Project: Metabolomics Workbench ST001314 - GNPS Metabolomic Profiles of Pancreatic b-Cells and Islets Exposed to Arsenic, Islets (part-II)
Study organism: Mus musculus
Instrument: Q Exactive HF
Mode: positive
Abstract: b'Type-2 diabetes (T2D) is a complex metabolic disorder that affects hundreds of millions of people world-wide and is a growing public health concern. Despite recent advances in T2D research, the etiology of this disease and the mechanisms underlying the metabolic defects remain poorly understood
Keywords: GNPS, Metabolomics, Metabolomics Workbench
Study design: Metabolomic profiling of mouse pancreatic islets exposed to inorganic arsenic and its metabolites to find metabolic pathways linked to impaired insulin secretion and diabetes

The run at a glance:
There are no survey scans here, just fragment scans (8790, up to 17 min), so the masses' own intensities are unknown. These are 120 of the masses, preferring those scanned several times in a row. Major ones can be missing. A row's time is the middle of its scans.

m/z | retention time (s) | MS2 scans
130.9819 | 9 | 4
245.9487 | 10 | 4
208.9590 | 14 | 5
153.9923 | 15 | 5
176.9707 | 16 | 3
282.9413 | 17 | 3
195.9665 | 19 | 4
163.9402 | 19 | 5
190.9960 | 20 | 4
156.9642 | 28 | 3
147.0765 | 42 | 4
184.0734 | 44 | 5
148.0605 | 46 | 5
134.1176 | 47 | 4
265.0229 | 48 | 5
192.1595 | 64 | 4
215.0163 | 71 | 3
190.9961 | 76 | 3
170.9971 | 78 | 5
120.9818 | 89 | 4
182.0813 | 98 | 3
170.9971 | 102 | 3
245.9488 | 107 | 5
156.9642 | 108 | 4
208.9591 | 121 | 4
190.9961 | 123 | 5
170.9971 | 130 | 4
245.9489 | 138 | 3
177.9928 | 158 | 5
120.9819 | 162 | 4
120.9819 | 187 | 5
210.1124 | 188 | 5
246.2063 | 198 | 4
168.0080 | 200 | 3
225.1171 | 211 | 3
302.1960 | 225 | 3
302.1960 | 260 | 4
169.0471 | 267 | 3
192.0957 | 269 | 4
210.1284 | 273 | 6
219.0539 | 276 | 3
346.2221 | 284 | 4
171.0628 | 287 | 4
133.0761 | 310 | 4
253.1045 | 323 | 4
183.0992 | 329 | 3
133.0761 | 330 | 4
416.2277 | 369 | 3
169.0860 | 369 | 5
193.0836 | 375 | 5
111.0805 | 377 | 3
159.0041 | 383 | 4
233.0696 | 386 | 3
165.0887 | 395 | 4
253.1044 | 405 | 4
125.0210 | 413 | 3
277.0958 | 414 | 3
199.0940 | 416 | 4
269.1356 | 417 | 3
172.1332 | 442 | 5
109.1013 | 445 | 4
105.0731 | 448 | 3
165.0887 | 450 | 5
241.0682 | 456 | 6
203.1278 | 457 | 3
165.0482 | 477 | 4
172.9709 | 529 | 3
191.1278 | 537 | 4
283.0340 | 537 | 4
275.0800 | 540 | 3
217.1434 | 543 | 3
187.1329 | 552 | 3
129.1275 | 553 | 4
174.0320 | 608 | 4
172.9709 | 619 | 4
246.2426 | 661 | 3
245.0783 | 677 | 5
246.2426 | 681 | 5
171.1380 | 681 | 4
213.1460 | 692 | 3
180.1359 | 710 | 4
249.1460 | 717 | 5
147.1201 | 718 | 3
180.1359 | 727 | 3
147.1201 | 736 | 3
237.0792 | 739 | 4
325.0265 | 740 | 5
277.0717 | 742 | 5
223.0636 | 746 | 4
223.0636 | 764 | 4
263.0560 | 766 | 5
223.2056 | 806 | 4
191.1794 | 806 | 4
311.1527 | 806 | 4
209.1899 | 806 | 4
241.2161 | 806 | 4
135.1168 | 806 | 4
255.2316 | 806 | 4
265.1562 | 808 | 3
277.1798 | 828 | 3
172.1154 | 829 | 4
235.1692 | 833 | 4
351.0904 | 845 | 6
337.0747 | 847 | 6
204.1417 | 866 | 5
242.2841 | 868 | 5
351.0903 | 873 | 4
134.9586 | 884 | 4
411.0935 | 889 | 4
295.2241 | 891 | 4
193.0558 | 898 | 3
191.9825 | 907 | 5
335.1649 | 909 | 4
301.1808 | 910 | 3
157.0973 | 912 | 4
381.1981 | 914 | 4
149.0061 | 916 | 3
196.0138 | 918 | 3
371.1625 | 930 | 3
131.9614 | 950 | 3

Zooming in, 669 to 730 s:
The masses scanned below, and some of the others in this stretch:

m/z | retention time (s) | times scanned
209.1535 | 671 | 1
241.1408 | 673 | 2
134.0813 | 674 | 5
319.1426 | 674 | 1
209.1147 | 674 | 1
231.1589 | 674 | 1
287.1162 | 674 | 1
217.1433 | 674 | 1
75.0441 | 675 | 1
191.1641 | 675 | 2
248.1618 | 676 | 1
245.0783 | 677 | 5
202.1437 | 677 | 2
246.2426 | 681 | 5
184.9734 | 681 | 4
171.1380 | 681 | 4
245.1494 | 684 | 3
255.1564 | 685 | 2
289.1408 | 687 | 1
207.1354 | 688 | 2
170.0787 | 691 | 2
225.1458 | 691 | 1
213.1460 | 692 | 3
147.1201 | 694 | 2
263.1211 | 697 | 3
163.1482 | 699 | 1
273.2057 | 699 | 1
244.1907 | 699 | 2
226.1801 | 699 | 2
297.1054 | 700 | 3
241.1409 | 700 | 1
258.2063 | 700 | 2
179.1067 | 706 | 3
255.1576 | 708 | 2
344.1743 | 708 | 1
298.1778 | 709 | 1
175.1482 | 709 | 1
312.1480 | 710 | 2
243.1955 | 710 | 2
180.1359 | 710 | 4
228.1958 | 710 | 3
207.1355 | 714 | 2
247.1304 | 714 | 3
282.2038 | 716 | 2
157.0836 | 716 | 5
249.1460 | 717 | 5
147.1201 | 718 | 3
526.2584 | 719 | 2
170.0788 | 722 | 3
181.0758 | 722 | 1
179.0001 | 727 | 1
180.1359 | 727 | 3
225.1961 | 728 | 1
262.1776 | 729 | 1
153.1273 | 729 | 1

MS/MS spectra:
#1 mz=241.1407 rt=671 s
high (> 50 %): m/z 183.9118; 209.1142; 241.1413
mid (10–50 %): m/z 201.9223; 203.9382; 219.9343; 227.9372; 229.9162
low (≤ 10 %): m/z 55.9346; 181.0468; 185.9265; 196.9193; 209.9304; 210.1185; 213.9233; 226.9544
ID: Likely inorganic or metal-containing ion.

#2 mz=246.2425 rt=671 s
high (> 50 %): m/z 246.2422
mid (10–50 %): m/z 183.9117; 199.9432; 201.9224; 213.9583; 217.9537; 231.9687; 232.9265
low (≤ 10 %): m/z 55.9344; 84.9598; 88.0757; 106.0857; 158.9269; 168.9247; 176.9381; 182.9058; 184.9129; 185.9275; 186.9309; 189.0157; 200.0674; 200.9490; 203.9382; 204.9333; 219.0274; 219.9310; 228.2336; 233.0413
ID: Best ion formula, uncertain: C14H32NO2+. Some main peaks are unassigned, so the spectrum may be mixed.

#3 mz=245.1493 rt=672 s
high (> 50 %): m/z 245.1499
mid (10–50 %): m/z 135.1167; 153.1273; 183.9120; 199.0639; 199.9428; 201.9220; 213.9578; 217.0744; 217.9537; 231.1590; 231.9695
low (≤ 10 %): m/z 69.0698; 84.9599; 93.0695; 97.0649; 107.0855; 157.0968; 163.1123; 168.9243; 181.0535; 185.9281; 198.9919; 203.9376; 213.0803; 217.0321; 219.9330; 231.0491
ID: Unassigned.

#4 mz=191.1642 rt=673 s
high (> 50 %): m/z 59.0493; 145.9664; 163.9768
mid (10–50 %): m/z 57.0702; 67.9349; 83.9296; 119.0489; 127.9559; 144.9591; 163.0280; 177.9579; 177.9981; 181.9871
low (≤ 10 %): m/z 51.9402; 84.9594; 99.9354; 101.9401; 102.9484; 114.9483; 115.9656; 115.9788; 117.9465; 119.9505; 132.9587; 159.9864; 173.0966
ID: Best ion formula, uncertain: C10H23O3+. This spectrum alone may not be enough to confirm it. Some main peaks are unassigned, so the spectrum may be mixed.

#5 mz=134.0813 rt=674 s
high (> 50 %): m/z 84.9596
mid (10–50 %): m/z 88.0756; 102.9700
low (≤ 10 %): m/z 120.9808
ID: Best ion formula, uncertain: C5H12NO3+. Another ion of the same compound would help confirm this. Some main peaks are unassigned, so the spectrum may be mixed.

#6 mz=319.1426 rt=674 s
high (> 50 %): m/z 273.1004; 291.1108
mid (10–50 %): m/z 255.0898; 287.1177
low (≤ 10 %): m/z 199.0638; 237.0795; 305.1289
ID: Losses from the precursor: C2H4 to 291.1108, C2H6O to 273.1004.

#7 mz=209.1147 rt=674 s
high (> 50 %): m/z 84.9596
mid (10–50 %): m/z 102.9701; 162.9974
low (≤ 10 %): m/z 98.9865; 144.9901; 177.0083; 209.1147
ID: Best ion formula, uncertain: C10H18NaO3+. This spectrum alone may not be enough to confirm it. Some main peaks are unassigned, so the spectrum may be mixed.

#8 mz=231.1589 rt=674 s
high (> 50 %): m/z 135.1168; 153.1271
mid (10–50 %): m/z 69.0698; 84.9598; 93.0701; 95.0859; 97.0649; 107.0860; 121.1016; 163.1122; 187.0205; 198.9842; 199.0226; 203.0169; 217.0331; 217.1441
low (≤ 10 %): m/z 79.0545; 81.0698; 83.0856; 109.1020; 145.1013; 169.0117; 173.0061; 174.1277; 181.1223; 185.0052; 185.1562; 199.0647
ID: Unknown.

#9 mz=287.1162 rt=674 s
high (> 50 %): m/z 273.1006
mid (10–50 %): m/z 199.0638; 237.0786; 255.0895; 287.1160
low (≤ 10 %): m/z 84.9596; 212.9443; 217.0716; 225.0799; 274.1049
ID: Likely metal adduct ion.

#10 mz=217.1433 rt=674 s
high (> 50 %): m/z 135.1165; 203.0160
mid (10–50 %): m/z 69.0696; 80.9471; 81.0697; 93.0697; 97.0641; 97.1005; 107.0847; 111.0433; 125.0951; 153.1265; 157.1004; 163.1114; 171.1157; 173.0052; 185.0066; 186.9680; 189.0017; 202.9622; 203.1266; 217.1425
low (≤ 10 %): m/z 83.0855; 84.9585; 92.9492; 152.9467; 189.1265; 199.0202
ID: Composition C11H21O4+; not identified further.
Peak formulas, by exact mass: 69.0696 C5H9+; 81.0697 C6H9+; 83.0855 C6H11+; 93.0697 C7H9+; 97.0641 C6H9O+; 97.1005 C7H13+; 107.0847 C8H11+; 111.0433 C6H7O2+; 125.0951 C8H13O+ (loss of C3H8O3); 135.1165 C10H15+; 153.1265 C10H17O+ (loss of CH2O2 + H2O); 163.1114 C11H15O+ (loss of 3 H2O); 203.1266 C10H19O4+ (loss of CH2); 217.1425 C11H21O4+ (precursor)

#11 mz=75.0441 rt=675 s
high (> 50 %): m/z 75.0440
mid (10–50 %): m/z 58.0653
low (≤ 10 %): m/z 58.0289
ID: C3H7O2+; most likely C3H6O2 as [M+H]+. No structure assigned.

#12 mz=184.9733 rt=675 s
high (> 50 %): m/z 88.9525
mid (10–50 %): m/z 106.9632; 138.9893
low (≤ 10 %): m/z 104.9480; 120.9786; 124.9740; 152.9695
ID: Likely inorganic or metal-containing ion.

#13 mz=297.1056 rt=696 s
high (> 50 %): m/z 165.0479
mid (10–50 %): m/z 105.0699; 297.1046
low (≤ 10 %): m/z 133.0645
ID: Best ion formula, uncertain: C17H17N2OS+.
Peak formulas, by exact mass: 105.0699 C8H9+; 133.0645 C9H9O+; 165.0479 C8H9N2S+; 297.1046 C17H17N2OS+ (precursor)

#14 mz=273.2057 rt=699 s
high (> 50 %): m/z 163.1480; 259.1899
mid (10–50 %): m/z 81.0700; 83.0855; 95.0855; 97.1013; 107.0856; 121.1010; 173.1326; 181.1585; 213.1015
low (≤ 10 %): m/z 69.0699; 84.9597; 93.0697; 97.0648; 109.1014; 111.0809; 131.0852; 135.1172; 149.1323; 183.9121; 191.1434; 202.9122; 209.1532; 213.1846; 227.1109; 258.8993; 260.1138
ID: C15H29O4+; most likely C15H28O4 as [M+H]+. No structure assigned. Likely class: Fatty Acyls.
Peak formulas, by exact mass: 69.0699 C5H9+; 81.0700 C6H9+; 83.0855 C6H11+; 93.0697 C7H9+; 95.0855 C7H11+; 97.0648 C6H9O+; 97.1013 C7H13+; 107.0856 C8H11+; 109.1014 C8H13+; 111.0809 C7H11O+; 121.1010 C9H13+; 131.0852 C10H11+; 135.1172 C10H15+; 149.1323 C11H17+; 163.1480 C12H19+; 173.1326 C13H17+; 181.1585 C12H21O+ (loss of C3H8O3); 191.1434 C13H19O+; 209.1532 C13H21O2+; 213.1846 C13H25O2+ (loss of C2H4O2); 259.1899 C14H27O4+ (loss of CH2)

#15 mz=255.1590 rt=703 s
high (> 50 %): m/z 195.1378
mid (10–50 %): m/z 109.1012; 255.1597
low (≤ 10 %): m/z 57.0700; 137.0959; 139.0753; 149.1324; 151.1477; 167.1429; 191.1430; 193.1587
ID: Composition C14H23O4+; not identified further.
Peak formulas, by exact mass: 57.0700 C4H9+; 109.1012 C8H13+; 137.0959 C9H13O+; 139.0753 C8H11O2+; 149.1324 C11H17+; 151.1477 C11H19+; 167.1429 C11H19O+ (loss of C3H4O3); 191.1430 C13H19O+ (loss of CH2O2 + H2O); 193.1587 C13H21O+ (loss of CH2O3); 195.1378 C12H19O2+ (loss of C2H4O2); 255.1597 C14H23O4+ (precursor)

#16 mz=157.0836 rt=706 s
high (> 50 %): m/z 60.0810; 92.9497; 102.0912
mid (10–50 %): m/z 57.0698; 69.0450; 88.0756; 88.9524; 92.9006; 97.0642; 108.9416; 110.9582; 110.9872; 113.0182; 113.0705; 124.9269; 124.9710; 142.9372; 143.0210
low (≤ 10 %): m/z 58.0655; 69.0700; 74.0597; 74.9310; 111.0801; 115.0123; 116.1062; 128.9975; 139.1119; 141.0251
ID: Best ion formula, uncertain: C6H14NaO3+. This spectrum alone may not be enough to confirm it.

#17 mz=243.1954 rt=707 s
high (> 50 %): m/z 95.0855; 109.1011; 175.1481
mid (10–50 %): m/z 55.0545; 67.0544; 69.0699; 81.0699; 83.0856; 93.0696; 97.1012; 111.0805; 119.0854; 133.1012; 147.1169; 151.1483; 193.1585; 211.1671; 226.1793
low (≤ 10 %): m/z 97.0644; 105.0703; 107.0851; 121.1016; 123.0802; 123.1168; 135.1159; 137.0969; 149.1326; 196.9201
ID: Composition C14H27O3+; not identified further.
Peak formulas, by exact mass: 55.0545 C4H7+; 67.0544 C5H7+; 69.0699 C5H9+; 81.0699 C6H9+; 83.0856 C6H11+; 93.0696 C7H9+; 95.0855 C7H11+; 97.0644 C6H9O+; 97.1012 C7H13+; 105.0703 C8H9+; 107.0851 C8H11+; 109.1011 C8H13+; 111.0805 C7H11O+; 119.0854 C9H11+; 121.1016 C9H13+; 123.0802 C8H11O+; 123.1168 C9H15+; 133.1012 C10H13+; 147.1169 C11H15+; 149.1326 C11H17+; 151.1483 C11H19+ (loss of C3H8O3); 175.1481 C13H19+; 193.1585 C13H21O+

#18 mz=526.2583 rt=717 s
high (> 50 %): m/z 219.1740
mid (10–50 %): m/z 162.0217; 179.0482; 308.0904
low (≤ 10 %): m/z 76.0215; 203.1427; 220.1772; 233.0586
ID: C25H40N3O7S+; most likely C25H39N3O7S as [M+H]+. No structure assigned. Likely class: Carboxylic acids and derivatives.
Peak formulas, by exact mass: 76.0215 C2H6NS+; 162.0217 C5H8NO3S+; 203.1427 C14H19O+; 219.1740 C15H23O+; 308.0904 C10H18N3O6S+

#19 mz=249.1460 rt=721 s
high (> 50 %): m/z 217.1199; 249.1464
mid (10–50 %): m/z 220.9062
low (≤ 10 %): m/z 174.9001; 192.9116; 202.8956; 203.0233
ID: Composition C13H22NaO3+; not identified further. Another ion of the same compound would help confirm this.
Peak formulas, by exact mass: 217.1199 C12H18NaO2+ (loss of CH4O); 249.1464 C13H22NaO3+ (precursor)

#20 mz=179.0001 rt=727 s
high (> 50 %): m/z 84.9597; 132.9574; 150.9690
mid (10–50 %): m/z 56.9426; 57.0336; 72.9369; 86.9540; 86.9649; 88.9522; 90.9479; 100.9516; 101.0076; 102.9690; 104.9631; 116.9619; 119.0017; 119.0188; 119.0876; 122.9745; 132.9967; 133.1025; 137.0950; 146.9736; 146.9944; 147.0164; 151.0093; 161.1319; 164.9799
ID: Likely inorganic or metal-containing ion.

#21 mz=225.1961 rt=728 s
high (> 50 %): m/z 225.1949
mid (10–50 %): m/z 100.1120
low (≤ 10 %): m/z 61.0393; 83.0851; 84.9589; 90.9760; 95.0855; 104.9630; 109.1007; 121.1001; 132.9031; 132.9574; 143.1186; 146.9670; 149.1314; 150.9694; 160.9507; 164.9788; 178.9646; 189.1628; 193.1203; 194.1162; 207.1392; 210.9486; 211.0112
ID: [M+H]+ of C13H24N2O: Dicyclohexylurea, O=C(NC1CCCCC1)NC1CCCCC1. Likely class: Organic carbonic acids and derivatives.
Peak formulas, by exact mass: 83.0851 C6H11+; 95.0855 C7H11+; 100.1120 C6H14N+; 109.1007 C8H13+; 121.1001 C9H13+; 143.1186 C7H15N2O+ (loss of C6H10); 149.1314 C11H17+ (loss of C2H8N2O); 225.1949 C13H25N2O+ (precursor)
Chance of each structure for C13H24N2O [M+H]+: Dicyclohexylurea, O=C(NC1CCCCC1)NC1CCCCC1: 0.95; not listed: 0.05

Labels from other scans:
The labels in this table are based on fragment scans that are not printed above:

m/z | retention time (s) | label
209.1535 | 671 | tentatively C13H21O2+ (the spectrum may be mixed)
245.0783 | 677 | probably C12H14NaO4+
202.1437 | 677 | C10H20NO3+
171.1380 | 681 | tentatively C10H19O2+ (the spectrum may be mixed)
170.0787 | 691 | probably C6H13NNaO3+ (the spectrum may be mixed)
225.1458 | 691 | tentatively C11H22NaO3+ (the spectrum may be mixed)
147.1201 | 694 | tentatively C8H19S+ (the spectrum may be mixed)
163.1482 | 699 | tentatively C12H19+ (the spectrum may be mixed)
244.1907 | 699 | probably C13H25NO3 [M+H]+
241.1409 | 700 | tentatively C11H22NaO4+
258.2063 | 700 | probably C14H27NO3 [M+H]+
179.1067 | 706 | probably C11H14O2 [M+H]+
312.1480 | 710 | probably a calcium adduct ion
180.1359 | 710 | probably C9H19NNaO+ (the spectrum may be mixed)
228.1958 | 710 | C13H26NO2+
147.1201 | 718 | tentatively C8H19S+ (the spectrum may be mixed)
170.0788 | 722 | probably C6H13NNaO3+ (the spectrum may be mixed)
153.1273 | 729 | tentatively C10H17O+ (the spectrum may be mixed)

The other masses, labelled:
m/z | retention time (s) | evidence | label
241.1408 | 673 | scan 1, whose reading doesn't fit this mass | unknown
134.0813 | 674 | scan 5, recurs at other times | tentatively C5H12NO3+ (the spectrum may be mixed) (perhaps background, or a peak's tail)
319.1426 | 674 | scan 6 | unknown
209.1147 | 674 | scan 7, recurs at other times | tentatively C10H18NaO3+ (the spectrum may be mixed) (perhaps background, or a peak's tail)
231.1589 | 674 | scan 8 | unknown
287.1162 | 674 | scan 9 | probably a metal adduct ion
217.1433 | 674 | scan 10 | C11H21O4+
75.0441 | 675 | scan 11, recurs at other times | probably C3H6O2 [M+H]+ (perhaps background, or a peak's tail)
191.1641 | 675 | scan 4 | tentatively C10H23O3+ (the spectrum may be mixed)
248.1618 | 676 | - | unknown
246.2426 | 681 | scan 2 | tentatively C14H32NO2+ (the spectrum may be mixed)
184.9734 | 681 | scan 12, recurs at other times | probably an inorganic or metal-containing ion (perhaps background, or a peak's tail)
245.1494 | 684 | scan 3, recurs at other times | unknown (perhaps background, or a peak's tail)
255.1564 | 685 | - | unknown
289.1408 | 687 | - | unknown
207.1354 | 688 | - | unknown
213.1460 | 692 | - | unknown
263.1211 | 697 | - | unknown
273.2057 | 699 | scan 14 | probably C15H28O4 [M+H]+
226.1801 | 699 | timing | probably [M+H-H2O]+ of the molecule that gives 244.1907 (C13H25NO3)
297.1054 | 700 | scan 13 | tentatively C17H17N2OS+
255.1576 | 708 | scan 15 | C14H23O4+
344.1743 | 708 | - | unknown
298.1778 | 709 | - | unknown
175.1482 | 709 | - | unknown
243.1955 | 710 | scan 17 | C14H27O3+
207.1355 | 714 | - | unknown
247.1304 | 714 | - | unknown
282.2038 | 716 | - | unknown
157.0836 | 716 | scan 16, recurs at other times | tentatively C6H14NaO3+ (perhaps background, or a peak's tail)
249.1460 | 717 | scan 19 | probably C13H22NaO3+
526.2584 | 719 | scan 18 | probably C25H39N3O7S [M+H]+
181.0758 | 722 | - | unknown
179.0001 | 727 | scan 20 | probably an inorganic or metal-containing ion
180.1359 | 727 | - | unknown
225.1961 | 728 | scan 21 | Dicyclohexylurea, C13H24N2O [M+H]+, usually a lab contaminant
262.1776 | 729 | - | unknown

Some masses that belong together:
- At 699 s, 2 masses probably come from one molecule, C13H25NO3: 244.1907 [M+H]+ and 226.1801 [M+H-H2O]+.